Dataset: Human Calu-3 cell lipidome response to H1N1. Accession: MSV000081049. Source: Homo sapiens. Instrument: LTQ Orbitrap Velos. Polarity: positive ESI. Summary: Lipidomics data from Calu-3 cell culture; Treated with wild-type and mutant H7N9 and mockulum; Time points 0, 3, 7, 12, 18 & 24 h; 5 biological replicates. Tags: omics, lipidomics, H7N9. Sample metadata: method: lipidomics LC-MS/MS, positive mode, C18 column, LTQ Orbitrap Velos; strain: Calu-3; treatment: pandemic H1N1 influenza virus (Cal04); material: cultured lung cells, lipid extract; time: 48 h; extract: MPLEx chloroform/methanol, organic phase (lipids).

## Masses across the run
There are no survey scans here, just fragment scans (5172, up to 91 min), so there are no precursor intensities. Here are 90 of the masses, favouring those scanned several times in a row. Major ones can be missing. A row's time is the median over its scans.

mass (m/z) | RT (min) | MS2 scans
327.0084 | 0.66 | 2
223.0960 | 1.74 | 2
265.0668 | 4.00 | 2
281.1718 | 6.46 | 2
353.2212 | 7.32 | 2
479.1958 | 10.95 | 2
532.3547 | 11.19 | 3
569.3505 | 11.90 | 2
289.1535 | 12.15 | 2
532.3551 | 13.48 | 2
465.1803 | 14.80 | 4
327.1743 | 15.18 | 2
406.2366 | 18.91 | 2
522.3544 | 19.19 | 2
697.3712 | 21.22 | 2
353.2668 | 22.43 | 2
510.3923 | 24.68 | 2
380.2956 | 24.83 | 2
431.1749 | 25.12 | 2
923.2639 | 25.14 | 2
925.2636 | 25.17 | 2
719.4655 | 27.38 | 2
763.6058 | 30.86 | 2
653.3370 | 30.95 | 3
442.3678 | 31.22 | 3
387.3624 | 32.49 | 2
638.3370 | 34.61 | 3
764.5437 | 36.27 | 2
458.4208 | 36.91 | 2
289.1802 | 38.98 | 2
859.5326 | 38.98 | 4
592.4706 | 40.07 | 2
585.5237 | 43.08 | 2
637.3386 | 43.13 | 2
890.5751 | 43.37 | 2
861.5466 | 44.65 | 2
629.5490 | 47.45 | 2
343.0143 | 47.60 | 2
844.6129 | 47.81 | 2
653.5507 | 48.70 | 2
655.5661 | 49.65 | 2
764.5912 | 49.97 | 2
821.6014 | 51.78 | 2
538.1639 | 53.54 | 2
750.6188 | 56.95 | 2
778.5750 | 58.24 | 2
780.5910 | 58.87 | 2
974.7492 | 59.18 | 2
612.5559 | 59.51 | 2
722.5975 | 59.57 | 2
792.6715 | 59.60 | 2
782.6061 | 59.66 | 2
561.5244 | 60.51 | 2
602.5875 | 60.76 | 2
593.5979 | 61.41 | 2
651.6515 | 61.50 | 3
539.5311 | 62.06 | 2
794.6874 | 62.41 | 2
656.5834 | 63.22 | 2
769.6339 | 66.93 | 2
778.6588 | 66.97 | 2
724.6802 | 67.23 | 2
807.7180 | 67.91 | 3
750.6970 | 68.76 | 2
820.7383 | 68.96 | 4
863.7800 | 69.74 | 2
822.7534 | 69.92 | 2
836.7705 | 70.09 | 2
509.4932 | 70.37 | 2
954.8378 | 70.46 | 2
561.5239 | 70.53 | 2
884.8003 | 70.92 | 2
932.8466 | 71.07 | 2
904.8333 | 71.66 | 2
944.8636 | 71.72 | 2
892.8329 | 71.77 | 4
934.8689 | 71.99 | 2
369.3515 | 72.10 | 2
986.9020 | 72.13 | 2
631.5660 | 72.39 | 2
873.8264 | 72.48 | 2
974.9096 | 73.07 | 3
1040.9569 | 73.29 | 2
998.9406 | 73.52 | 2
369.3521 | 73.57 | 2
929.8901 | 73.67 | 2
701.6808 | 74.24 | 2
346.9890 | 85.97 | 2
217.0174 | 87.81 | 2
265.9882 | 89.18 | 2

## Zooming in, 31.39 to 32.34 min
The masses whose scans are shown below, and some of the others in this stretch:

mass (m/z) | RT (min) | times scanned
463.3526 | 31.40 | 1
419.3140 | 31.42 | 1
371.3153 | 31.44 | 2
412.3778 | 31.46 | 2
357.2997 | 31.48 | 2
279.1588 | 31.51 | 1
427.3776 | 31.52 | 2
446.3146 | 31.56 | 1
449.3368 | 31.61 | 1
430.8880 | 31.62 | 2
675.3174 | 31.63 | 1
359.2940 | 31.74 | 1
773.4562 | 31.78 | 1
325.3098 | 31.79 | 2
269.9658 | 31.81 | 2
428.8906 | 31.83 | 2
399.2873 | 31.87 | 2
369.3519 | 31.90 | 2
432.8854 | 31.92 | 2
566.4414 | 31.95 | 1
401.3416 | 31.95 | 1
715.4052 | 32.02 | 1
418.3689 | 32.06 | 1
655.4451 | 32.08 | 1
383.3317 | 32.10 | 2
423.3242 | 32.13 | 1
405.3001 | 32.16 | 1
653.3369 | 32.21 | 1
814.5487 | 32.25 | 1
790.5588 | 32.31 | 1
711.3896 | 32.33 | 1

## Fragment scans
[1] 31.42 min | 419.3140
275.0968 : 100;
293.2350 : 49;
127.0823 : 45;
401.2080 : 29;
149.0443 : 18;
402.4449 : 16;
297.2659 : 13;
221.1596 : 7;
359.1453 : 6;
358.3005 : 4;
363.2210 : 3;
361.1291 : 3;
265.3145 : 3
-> Ion formula probably C26H43O4+. A better scan would help confirm this. Much of the strong signal is not assigned to this ion.

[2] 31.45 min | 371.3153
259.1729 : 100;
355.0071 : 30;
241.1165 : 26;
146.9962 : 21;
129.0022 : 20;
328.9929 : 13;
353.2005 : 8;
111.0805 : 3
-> Composition C22H43O4+; not identified further. A better scan would help confirm this. Much of the strong signal is not assigned to this ion.

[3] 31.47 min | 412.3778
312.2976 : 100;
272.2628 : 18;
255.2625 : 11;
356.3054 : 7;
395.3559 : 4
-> Ion formula probably C25H50NO3+. A better scan would help confirm this. Much of the strong signal is not assigned to this ion.

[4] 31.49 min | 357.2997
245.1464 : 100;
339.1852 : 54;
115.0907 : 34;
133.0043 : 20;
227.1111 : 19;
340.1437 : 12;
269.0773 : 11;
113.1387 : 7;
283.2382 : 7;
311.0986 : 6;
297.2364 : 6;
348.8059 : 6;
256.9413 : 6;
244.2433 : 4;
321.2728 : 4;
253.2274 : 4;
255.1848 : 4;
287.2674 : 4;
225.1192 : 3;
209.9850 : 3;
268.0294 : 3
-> Composition C21H41O4+; not identified further. A better scan would help confirm this. Much of the strong signal is not assigned to this ion.

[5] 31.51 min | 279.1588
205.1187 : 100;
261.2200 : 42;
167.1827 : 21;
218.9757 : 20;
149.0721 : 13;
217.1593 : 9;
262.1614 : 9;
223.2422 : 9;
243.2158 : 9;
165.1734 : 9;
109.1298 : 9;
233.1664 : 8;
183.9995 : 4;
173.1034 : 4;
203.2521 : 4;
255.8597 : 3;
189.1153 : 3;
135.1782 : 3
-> Ion formula probably C16H23O4+. Much of the strong signal is not assigned to this ion.

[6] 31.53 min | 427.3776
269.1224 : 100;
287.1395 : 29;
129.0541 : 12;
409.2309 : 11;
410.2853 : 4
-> Composition C26H51O4+; not identified further. A better scan would help confirm this. Much of the strong signal is not assigned to this ion.

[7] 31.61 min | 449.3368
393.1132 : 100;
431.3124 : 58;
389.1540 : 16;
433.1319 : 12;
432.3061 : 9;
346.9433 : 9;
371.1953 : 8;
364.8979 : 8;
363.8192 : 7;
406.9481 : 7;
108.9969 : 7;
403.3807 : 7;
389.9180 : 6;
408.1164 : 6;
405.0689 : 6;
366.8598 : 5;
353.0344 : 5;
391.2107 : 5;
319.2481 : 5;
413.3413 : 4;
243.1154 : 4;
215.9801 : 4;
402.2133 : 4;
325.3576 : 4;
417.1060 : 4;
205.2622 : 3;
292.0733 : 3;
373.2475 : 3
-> Ion formula probably C26H45N2O4+. A better scan would help confirm this. Much of the strong signal is not assigned to this ion.

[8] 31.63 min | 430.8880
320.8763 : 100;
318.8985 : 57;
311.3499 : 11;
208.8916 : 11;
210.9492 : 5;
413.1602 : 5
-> Likely inorganic or metal-containing ion. A better scan would help confirm this.

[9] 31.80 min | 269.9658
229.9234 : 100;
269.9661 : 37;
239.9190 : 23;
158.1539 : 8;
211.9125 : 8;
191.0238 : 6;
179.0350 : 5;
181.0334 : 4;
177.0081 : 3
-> Likely inorganic or metal-containing ion.

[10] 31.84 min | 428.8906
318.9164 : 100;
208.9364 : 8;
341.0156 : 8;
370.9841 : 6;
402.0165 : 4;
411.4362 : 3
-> Composition C9H16Cl6O4P+; not identified further. A better scan would help confirm this.

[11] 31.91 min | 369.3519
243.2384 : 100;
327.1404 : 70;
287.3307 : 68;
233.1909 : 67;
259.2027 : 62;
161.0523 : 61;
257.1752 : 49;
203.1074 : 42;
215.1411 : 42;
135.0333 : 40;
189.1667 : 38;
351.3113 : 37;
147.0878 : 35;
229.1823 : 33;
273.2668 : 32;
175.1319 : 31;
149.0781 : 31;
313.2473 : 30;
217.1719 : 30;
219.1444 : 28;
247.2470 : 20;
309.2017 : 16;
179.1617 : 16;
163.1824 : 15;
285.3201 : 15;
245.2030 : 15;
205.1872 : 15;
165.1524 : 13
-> Composition C27H45+; not identified further. A better scan would help confirm this. Much of the strong signal is not assigned to this ion.

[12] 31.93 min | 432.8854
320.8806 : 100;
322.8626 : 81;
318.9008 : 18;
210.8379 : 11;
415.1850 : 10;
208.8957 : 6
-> Likely inorganic or metal-containing ion. A better scan would help confirm this.

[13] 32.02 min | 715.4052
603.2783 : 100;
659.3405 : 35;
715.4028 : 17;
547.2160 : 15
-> Precursor loses C4H8 to 659.3405. Formula candidates: C40H59O11+ 0.59. If right, neutral C40H58O11, [M+H]+. Under C40H59O11+: fragments: 659.3405 C36H51O11+, 603.2783 C32H43O11+, 547.2160 C28H35O11+.

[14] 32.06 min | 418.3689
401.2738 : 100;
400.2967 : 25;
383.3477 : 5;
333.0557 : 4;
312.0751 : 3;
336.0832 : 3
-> Ion formula probably C27H48NO2+. Much of the strong signal is not assigned to this ion.

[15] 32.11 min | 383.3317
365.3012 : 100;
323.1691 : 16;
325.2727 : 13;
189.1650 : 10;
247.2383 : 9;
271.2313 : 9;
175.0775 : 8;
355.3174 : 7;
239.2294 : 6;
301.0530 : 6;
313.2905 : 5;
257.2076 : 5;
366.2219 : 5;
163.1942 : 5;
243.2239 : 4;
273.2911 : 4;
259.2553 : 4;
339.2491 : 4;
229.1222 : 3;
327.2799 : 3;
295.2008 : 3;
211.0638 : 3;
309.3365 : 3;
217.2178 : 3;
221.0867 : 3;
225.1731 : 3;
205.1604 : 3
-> Composition C27H43O+; not identified further. A better scan would help confirm this. Much of the strong signal is not assigned to this ion.

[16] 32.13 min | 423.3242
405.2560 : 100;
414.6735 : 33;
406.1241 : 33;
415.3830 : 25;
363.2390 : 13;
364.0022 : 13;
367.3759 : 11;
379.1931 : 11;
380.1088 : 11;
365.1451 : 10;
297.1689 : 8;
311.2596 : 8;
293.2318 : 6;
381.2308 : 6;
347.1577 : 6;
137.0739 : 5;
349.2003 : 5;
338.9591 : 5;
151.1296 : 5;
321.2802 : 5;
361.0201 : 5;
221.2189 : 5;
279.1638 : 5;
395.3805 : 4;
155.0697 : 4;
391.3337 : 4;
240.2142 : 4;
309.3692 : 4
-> Composition C27H44NaO2+; not identified further. This ion alone may not settle the call.

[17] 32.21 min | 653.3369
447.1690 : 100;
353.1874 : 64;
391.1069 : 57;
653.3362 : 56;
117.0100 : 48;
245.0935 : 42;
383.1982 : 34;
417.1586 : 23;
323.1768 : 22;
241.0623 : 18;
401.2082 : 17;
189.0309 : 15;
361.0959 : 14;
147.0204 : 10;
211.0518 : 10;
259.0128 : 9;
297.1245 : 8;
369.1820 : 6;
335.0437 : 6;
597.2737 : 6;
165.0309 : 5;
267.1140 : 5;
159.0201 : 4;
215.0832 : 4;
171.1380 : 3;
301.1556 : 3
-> Ion formula probably C34H55O8P2+.
Peak formulas, by exact mass: 653.3362 C34H55O8P2+ precursor; 597.2737 C30H47O8P2+ (loss of C4H8); 447.1690 C20H33O7P2+; 417.1586 C19H31O6P2+; 391.1069 C16H25O7P2+; 383.1982 C20H32O5P+; 369.1820 C19H30O5P+; 361.0959 C15H23O6P2+; 353.1874 C19H30O4P+; 335.0437 C12H17O7P2+; 323.1768 C18H28O3P+; 297.1245 C15H22O4P+; 267.1140 C14H20O3P+; 259.0128 C6H13O7P2+; 245.0935 C11H18O4P+; 241.0623 C11H14O4P+; 211.0518 C10H12O3P+; 189.0309 C7H10O4P+; 165.0309 C5H10O4P+; 159.0201 C6H8O3P+; 147.0204 C5H8O3P+

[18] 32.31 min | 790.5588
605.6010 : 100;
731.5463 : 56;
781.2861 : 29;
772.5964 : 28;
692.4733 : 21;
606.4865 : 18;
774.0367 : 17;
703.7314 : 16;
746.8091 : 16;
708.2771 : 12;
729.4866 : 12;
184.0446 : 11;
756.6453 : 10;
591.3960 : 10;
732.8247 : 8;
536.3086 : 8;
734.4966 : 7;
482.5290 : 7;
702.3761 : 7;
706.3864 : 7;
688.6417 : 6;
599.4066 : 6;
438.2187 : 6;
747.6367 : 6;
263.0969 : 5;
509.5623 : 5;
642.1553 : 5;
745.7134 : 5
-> Ion formula probably C42H81NO10P+.
Peak formulas, by exact mass: 734.4966 C38H73NO10P+ (loss of C4H8); 599.4066 C33H60O7P+; 482.5290 C32H68NO+; 184.0446 C4H10NO7+

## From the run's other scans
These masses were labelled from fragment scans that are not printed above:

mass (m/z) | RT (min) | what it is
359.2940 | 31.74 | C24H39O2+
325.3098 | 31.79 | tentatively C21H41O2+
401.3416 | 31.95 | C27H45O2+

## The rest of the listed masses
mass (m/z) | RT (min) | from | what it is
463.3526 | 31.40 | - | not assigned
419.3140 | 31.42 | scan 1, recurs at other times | tentatively C26H43O4+ (the spectrum may be mixed) (perhaps background, or a peak's tail)
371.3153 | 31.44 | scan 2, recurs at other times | probably C22H43O4+ (the spectrum may be mixed) (perhaps background, or a peak's tail)
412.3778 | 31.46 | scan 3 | tentatively C25H50NO3+ (the spectrum may be mixed)
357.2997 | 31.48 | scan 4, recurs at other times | probably C21H41O4+ (the spectrum may be mixed) (perhaps background, or a peak's tail)
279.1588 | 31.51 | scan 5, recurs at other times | tentatively C16H23O4+ (the spectrum may be mixed) (perhaps background, or a peak's tail)
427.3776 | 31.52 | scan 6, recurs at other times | probably C26H51O4+ (the spectrum may be mixed) (perhaps background, or a peak's tail)
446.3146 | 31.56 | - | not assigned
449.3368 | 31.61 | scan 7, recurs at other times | tentatively C26H45N2O4+ (the spectrum may be mixed) (perhaps background, or a peak's tail)
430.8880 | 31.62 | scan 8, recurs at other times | probably an inorganic or metal-containing ion (perhaps background, or a peak's tail)
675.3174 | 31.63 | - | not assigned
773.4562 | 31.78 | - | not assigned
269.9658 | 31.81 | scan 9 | probably an inorganic or metal-containing ion
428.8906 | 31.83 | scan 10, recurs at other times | probably C9H16Cl6O4P+ (perhaps background, or a peak's tail)
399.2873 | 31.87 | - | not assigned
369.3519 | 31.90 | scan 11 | probably C27H45+ (the spectrum may be mixed)
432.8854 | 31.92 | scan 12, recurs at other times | probably an inorganic or metal-containing ion (perhaps background, or a peak's tail)
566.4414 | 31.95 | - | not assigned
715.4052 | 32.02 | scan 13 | not assigned
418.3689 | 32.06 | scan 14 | tentatively C27H48NO2+ (the spectrum may be mixed)
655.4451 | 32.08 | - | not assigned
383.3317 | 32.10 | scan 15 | probably C27H43O+ (the spectrum may be mixed)
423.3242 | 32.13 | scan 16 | probably C27H44NaO2+
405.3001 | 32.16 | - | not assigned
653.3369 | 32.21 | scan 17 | tentatively C34H55O8P2+
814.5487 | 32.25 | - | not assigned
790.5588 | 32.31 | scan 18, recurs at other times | tentatively C42H81NO10P+ (perhaps background, or a peak's tail)
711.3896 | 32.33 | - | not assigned